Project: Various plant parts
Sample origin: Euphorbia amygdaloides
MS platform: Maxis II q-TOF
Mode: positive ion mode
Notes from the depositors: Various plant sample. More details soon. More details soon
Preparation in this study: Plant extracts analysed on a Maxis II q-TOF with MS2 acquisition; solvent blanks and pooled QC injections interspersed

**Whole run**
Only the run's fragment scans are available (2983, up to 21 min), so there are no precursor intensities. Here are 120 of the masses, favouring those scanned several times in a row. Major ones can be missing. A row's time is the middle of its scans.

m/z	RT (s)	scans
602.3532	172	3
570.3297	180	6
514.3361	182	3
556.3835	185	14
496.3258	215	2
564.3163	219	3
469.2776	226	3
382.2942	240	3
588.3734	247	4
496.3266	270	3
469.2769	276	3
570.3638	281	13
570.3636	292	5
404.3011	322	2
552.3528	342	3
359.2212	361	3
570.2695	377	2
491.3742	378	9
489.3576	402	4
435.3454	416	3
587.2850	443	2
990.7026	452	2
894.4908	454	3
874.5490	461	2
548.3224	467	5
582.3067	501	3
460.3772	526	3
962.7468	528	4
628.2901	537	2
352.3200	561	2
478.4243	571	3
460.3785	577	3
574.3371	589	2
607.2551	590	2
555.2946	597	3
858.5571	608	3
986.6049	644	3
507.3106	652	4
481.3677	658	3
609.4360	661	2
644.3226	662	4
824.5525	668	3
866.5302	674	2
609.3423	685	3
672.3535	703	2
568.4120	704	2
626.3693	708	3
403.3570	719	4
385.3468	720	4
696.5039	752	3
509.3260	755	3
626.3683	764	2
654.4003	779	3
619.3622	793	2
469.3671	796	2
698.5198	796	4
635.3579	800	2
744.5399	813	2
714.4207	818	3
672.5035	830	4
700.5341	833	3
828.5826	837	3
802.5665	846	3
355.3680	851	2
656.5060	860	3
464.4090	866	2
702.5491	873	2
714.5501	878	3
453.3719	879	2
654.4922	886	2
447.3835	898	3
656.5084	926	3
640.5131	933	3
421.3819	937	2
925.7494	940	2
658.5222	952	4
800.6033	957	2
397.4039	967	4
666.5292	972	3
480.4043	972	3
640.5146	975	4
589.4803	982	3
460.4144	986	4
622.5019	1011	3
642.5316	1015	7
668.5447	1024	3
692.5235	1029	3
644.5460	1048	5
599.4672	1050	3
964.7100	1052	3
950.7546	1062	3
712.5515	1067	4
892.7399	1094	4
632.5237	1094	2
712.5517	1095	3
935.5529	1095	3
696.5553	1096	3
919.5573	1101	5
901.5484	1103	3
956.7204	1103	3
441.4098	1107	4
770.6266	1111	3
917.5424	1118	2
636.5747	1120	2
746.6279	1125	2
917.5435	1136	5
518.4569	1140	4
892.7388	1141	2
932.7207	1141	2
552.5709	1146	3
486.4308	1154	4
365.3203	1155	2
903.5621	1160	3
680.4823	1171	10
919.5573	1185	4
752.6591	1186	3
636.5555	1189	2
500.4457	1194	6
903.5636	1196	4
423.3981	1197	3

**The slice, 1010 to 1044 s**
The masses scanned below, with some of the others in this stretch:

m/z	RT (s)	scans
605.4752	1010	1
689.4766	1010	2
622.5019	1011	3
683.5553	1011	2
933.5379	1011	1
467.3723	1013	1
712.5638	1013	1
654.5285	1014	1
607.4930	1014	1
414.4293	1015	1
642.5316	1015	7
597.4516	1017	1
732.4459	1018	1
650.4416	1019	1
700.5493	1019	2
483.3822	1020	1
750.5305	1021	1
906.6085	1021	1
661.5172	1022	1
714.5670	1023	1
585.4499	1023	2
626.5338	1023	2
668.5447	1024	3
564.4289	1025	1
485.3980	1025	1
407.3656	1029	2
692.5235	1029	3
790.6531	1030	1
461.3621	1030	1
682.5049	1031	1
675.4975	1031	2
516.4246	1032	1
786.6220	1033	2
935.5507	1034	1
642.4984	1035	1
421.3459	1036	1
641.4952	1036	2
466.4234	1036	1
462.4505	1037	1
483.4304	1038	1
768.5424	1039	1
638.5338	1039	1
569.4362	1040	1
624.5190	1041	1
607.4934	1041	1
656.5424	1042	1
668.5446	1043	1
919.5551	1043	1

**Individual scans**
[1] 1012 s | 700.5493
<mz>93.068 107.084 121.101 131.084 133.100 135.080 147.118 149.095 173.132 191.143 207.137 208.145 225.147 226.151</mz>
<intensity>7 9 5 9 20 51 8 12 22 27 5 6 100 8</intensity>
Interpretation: Best ion formula, uncertain: C43H74NO6+.
Assigned peaks:
  93.068 C7H9+
  107.084 C8H11+
  135.080 C9H11O+
  149.095 C10H13O+
  173.132 C13H17+
  191.143 C13H19O+
  207.137 C13H19O2+
  225.147 C13H21O3+

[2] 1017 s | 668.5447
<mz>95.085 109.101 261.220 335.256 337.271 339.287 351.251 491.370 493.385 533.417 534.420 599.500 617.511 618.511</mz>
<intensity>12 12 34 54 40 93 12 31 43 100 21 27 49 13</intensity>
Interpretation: Ion formula C39H74NO7+; adduct and structure open.
Assigned peaks:
  95.085 C7H11+
  109.101 C8H13+
  261.220 C18H29O+
  335.256 C21H35O3+
  337.271 C21H37O3+
  339.287 C21H39O3+
  351.251 C21H35O4+
  493.385 C30H53O5+

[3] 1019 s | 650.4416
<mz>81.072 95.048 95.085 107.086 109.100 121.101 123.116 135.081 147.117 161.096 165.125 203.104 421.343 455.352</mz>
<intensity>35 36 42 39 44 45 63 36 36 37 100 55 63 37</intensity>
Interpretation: Low-mass fragments fit 123.116 C9H15+, 109.100 C8H13+, 95.085 C7H11+.

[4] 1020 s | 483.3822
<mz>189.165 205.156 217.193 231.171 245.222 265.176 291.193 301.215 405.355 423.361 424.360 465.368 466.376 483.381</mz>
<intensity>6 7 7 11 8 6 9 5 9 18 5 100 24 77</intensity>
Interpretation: Ion C32H51O3+, likely [M+H]+ of C32H50O3; structure open.
Assigned peaks:
  217.193 C16H25+
  291.193 C18H27O3+
  301.215 C20H29O2+
  423.361 C30H47O+ (C2H4O2 lost)
  465.368 C32H49O2+ (H2O lost)
  483.381 precursor

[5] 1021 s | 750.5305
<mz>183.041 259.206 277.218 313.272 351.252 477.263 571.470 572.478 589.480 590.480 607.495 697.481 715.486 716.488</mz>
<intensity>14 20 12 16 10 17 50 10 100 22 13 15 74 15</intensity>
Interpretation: Unknown.

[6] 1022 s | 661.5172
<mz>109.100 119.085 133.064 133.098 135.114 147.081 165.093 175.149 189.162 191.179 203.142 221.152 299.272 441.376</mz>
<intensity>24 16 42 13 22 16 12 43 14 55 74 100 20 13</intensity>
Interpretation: Low-mass fragments fit 119.085 C9H11+, 109.100 C8H13+.

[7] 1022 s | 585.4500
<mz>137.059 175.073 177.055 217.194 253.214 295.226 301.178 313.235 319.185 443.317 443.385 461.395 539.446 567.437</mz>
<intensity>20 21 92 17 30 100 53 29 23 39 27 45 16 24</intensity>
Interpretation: Best ion formula, uncertain: C37H61O5+.
Assigned peaks:
  137.059 C8H9O2+
  217.194 C16H25+
  253.214 C16H29O2+
  295.226 C18H31O3+
  301.178 C19H25O3+
  313.235 C18H33O4+
  443.385 C30H51O2+
  461.395 C30H53O3+
  567.437 C37H59O4+ (H2O lost)

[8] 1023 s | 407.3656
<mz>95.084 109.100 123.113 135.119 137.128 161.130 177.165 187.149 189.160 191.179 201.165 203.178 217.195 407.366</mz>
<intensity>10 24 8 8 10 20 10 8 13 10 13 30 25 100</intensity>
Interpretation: Ion formula C30H47+; adduct and structure open. A better scan would help confirm this.

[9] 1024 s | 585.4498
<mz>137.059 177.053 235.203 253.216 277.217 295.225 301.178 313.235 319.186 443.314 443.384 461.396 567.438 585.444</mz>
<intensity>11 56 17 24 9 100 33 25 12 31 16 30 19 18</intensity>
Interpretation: Best ion formula, uncertain: C37H61O5+.
Assigned peaks:
  137.059 C8H9O2+
  177.053 C10H9O3+
  235.203 C16H27O+
  253.216 C16H29O2+
  295.225 C18H31O3+
  301.178 C19H25O3+
  313.235 C18H33O4+
  443.314 C28H43O4+
  443.384 C30H51O2+
  461.396 C30H53O3+
  567.438 C37H59O4+ (H2O lost)
  585.444 precursor

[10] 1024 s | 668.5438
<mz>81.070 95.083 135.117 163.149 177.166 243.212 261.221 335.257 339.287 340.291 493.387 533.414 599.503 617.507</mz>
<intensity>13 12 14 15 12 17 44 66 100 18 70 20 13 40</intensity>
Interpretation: Best ion formula, uncertain: C39H74NO7+.
Assigned peaks:
  135.117 C10H15+
  335.257 C21H35O3+
  339.287 C21H39O3+
  493.387 C30H53O5+

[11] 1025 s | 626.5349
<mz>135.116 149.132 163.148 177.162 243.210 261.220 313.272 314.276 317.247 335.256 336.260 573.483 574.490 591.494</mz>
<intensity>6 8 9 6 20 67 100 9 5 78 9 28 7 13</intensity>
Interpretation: Best ion formula, uncertain: C37H72NO6+.
Assigned peaks:
  135.116 C10H15+
  149.132 C11H17+
  163.148 C12H19+
  177.162 C13H21+
  243.210 C18H27+
  261.220 C18H29O+
  313.272 C19H37O3+
  317.247 C21H33O2+
  335.256 C21H35O3+
  573.483 C37H65O4+ (2 H2O + NH3 lost)
  591.494 C37H67O5+ (H2O + NH3 lost)

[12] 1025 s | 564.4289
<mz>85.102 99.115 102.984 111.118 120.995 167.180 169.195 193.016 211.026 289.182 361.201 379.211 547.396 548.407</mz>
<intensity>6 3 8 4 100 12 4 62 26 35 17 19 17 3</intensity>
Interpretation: Ion C30H62NO6S+, likely [M+NH4]+ of C30H58O6S; structure open.
Candidates for C30H58O6S [M+NH4]+, with the chance of each:
  Propanoic acid, 3,3'-sulfonylbis-, didodecyl ester, CCCCCCCCCCCCOC(=O)CCS(=O)(=O)CCC(=O)OCCCCCCCCCCCC 0.50
  CC(C)CCCCCCCCCOC(=O)CCS(=O)(=O)CCC(=O)OCCCCCCCCCC(C)C (in silico) 0.04
  not listed 0.46
Assigned peaks:
  85.102 C6H13+
  102.984 C3H3O2S+
  120.995 C3H5O3S+
  169.195 C12H25+
  193.016 C6H9O5S+
  211.026 C6H11O6S+
  289.182 C15H29O3S+

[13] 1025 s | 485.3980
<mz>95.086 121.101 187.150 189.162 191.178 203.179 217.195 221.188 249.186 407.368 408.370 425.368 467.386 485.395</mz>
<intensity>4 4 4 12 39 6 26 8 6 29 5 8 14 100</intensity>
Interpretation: Ion formula C32H53O3+; adduct and structure open. Another ion of the same compound would help confirm this.
Assigned peaks:
  95.086 C7H11+
  189.162 C14H21+
  191.178 C14H23+
  203.179 C15H23+
  221.188 C15H25O+
  467.386 C32H51O2+ (H2O lost)
  485.395 precursor

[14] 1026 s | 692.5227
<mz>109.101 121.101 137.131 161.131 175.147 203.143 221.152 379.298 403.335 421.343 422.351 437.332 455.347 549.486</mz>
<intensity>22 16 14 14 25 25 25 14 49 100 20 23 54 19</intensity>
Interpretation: Best ion formula, uncertain: C44H70NO5+.
Assigned peaks:
  109.101 C8H13+
  137.131 C10H17+
  175.147 C13H19+
  203.143 C14H19O+
  221.152 C14H21O2+
  379.298 C27H39O+
  403.335 C30H43+
  421.343 C30H45O+
  422.351 C30H46O+•
  455.347 C30H47O3+
  549.486 C35H65O4+

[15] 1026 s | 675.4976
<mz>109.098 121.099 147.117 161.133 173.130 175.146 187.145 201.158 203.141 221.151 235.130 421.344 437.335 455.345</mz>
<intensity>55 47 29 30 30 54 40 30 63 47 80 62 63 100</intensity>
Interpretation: Best ion formula, uncertain: C44H67O5+. Another ion of the same compound would help confirm this. Much of the strong signal is not assigned to this ion.

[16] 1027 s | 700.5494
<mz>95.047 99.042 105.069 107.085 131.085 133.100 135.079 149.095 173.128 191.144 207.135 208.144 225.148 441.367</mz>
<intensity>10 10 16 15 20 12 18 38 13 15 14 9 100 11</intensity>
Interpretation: Best ion formula, uncertain: C43H74NO6+.
Assigned peaks:
  105.069 C8H9+
  107.085 C8H11+
  131.085 C10H11+
  149.095 C10H13O+
  225.148 C13H21O3+

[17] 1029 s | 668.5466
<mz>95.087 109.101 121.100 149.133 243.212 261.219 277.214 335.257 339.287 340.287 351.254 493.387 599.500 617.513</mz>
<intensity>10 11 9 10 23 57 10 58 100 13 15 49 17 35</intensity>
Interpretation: Best ion formula, uncertain: C39H74NO7+.
Assigned peaks:
  109.101 C8H13+
  261.219 C18H29O+
  277.214 C18H29O2+
  335.257 C21H35O3+
  339.287 C21H39O3+
  351.254 C24H33NO+•
  493.387 C30H53O5+

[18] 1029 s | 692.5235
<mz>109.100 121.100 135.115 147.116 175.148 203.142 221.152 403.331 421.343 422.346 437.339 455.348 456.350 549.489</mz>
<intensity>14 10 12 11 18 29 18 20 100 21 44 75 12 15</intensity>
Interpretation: Best ion formula, uncertain: C44H70NO5+.
Assigned peaks:
  109.100 C8H13+
  147.116 C11H15+
  175.148 C13H19+
  203.142 C14H19O+
  221.152 C14H21O2+
  421.343 C30H45O+
  437.339 C30H45O2+
  455.348 C30H47O3+
  549.489 C38H63NO+•

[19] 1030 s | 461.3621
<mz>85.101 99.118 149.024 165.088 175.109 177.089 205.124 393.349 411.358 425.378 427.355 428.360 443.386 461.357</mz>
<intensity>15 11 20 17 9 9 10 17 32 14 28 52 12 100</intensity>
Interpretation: Best ion formula, uncertain: C29H49O4+.

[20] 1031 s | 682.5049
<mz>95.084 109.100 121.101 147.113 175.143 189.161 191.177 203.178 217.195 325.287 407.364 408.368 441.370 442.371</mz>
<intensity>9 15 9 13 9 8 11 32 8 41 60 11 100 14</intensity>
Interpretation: Ion C42H68NO6+, likely [M+NH4]+ of C42H64O6; structure open.
Assigned peaks:
  95.084 C7H11+
  109.100 C8H13+
  203.178 C15H23+
  217.195 C16H25+
  325.287 C24H37+
  407.364 C30H47+
  441.370 C30H49O2+

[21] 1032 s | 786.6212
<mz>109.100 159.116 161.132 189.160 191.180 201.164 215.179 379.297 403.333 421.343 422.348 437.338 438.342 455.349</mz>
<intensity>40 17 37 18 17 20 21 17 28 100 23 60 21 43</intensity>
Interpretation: Low-mass fragments fit 159.116 C12H15+.

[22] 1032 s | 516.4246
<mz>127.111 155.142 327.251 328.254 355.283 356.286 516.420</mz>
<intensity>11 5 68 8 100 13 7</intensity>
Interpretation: Ion C29H58NO6+, likely [M+NH4]+ of C29H54O6; structure open.
Assigned peaks:
  127.111 C8H15O+
  155.142 C10H19O+
  327.251 C19H35O4+
  355.283 C21H39O4+
  516.420 precursor

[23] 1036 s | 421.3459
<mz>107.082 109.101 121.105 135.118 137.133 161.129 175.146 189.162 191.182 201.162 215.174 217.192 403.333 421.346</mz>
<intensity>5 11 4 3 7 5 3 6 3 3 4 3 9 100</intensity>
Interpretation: Ion formula C30H45O+; adduct and structure open.

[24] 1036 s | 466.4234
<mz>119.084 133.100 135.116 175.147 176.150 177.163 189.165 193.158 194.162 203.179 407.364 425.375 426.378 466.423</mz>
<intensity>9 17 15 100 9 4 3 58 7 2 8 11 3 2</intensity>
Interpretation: Ion C29H56NO3+, likely [M+NH4]+ of C29H52O3; structure open.
Candidates for C29H52O3 [M+NH4]+, with the chance of each:
  CCCCCCCCCCCCCCCC(=O)OC1CC(C)=C(CCC(C)=O)C(C)(C)C1 (in silico) 0.11
  not listed 0.89
Assigned peaks:
  119.084 C9H11+
  135.116 C10H15+
  175.147 C13H19+
  193.158 C13H21O+
  466.423 precursor

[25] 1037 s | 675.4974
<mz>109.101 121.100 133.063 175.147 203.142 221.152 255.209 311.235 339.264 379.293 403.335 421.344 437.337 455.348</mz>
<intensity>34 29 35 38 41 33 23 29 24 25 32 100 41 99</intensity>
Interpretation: Low-mass fragments fit 109.101 C8H13+.

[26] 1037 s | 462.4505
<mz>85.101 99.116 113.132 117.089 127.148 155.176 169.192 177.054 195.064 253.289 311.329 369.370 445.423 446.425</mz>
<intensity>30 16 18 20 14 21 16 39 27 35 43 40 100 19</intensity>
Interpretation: [M+NH4]+ of C27H56O4; a weak lead is 1-[1-(1-octadecoxypropan-2-yloxy)propan-2-yloxy]propan-2-ol, CCCCCCCCCCCCCCCCCCOCC(C)OCC(C)OCC(C)O or something close to it.
Candidates for C27H56O4 [M+NH4]+, with the chance of each:
  1-[1-(1-octadecoxypropan-2-yloxy)propan-2-yloxy]propan-2-ol, CCCCCCCCCCCCCCCCCCOCC(C)OCC(C)OCC(C)O 0.16
  not listed 0.84
Assigned peaks:
  85.101 C6H13+
  99.116 C7H15+
  113.132 C8H17+
  117.089 C6H13O2+
  127.148 C9H19+
  369.370 C24H49O2+
  445.423 C27H57O4+ (NH3 lost)

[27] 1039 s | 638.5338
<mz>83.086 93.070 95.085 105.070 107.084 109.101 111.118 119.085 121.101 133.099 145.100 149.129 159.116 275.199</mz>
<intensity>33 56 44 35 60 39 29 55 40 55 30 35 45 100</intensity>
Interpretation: Best ion formula, uncertain: C38H72NO6+.
Assigned peaks:
  93.070 C7H9+
  95.085 C7H11+
  105.070 C8H9+
  109.101 C8H13+
  119.085 C9H11+
  145.100 C11H13+
  159.116 C12H15+
  275.199 C18H27O2+

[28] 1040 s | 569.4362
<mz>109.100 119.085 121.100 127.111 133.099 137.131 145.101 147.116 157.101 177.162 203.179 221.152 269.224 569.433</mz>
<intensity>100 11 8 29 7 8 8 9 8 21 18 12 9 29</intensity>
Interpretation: Ion C40H57O2+, likely [M+H]+ of C40H56O2; structure open. A better scan would help confirm this.
Candidates for C40H56O2 [M+H]+, with the chance of each:
  Zeaxanthin, CC(C=CC=C(C)C=CC1=C(C)CC(O)CC1(C)C)=CC=CC=C(C)C=CC=C(C)C=CC1=C(C)CC(O)CC1(C)C 0.23
  CC(C=CC=C(C)C=CC1=C(C)CCCC1(C)C)=CC=CC=C(C)C=CC=C(C)C1=CC2C(C)(C)CC(O)CC2(C)O1 0.03
  Cryptocapsin, CC(C=CC=C(C)C=CC(=O)C1(C)CC(O)CC1(C)C)=CC=CC=C(C)C=CC=C(C)C=CC1=C(C)CCCC1(C)C 0.03
  not listed 0.71
Assigned peaks:
  109.100 C8H13+
  119.085 C9H11+
  127.111 C8H15O+
  137.131 C10H17+
  145.101 C11H13+
  147.116 C11H15+
  157.101 C12H13+
  177.162 C13H21+
  203.179 C15H23+
  221.152 C14H21O2+
  269.224 C20H29+
  569.433 precursor

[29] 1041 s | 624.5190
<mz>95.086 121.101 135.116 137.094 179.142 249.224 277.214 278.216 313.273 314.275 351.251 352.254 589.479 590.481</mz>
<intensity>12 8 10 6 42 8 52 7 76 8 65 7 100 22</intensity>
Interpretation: Ion C37H70NO6+, likely [M+NH4]+ of C37H66O6; structure open.
Assigned peaks:
  135.116 C10H15+
  179.142 C12H19O+
  277.214 C18H29O2+
  313.273 C19H37O3+
  351.251 C21H35O4+
  589.479 C37H65O5+ (H2O + NH3 lost)

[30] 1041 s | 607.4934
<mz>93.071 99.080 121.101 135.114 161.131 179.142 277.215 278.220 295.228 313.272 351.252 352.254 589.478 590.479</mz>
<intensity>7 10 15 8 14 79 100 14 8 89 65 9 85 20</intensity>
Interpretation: Comes out with scan 29, and the two masses fit one molecule, C37H66O6, as [M+NH4]+ there and [M+H]+ here. That would make the ion C37H67O6+.
Assigned peaks:
  99.080 C6H11O+
  179.142 C12H19O+
  277.215 C18H29O2+
  313.272 C19H37O3+
  351.252 C21H35O4+
  589.478 C37H65O5+ (H2O lost)

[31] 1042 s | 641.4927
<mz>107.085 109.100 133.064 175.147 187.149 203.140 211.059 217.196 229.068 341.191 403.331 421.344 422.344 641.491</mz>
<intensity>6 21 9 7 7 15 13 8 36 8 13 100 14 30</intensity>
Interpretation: Low-mass fragments fit 109.100 C8H13+, 107.085 C8H11+.

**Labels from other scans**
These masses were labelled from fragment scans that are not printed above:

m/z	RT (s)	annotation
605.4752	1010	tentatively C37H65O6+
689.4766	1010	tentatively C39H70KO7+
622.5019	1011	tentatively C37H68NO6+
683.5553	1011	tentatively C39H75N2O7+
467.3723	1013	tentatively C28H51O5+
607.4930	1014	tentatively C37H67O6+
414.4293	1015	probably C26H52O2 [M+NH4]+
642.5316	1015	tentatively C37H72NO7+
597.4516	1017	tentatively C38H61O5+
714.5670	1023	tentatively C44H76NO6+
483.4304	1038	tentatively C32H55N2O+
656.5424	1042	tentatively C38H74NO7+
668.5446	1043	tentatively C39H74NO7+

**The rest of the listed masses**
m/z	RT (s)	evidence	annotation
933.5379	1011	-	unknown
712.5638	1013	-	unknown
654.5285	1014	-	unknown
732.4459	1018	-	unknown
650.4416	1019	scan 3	unknown
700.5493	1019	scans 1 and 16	tentatively C43H74NO6+
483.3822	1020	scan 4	probably C32H50O3 [M+H]+
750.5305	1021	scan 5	unknown
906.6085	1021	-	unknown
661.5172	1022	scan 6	unknown
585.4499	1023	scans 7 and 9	tentatively C37H61O5+
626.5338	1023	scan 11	tentatively C37H72NO6+
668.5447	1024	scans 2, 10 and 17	C39H74NO7+
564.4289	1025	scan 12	probably C30H58O6S [M+NH4]+
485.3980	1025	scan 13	probably C32H53O3+
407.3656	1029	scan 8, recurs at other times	probably C30H47+ (perhaps background, or a peak's tail)
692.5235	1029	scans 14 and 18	tentatively C44H70NO5+
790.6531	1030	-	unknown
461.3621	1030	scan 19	tentatively C29H49O4+
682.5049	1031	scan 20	probably C42H64O6 [M+NH4]+
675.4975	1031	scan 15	tentatively C44H67O5+ (the spectrum may be mixed)
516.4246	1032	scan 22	probably C29H54O6 [M+NH4]+
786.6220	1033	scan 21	unknown
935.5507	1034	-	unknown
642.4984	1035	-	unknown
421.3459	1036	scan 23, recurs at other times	probably C30H45O+ (perhaps background, or a peak's tail)
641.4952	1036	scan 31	unknown
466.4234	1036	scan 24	probably C29H52O3 [M+NH4]+
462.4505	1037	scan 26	tentatively 1-[1-(1-octadecoxypropan-2-yloxy)propan-2-yloxy]propan-2-ol or an isomer, C27H56O4 [M+NH4]+
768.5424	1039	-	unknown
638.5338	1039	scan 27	tentatively C38H72NO6+
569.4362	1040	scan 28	probably C40H56O2 [M+H]+
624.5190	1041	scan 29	probably C37H66O6 [M+NH4]+
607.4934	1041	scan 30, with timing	probably [M+H]+ of the molecule that gives 624.5190 (C37H66O6)
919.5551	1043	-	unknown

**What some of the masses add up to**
- At 1041 s, 2 masses probably come from one molecule, C37H66O6: 624.5190 [M+NH4]+ and 607.4934 [M+H]+.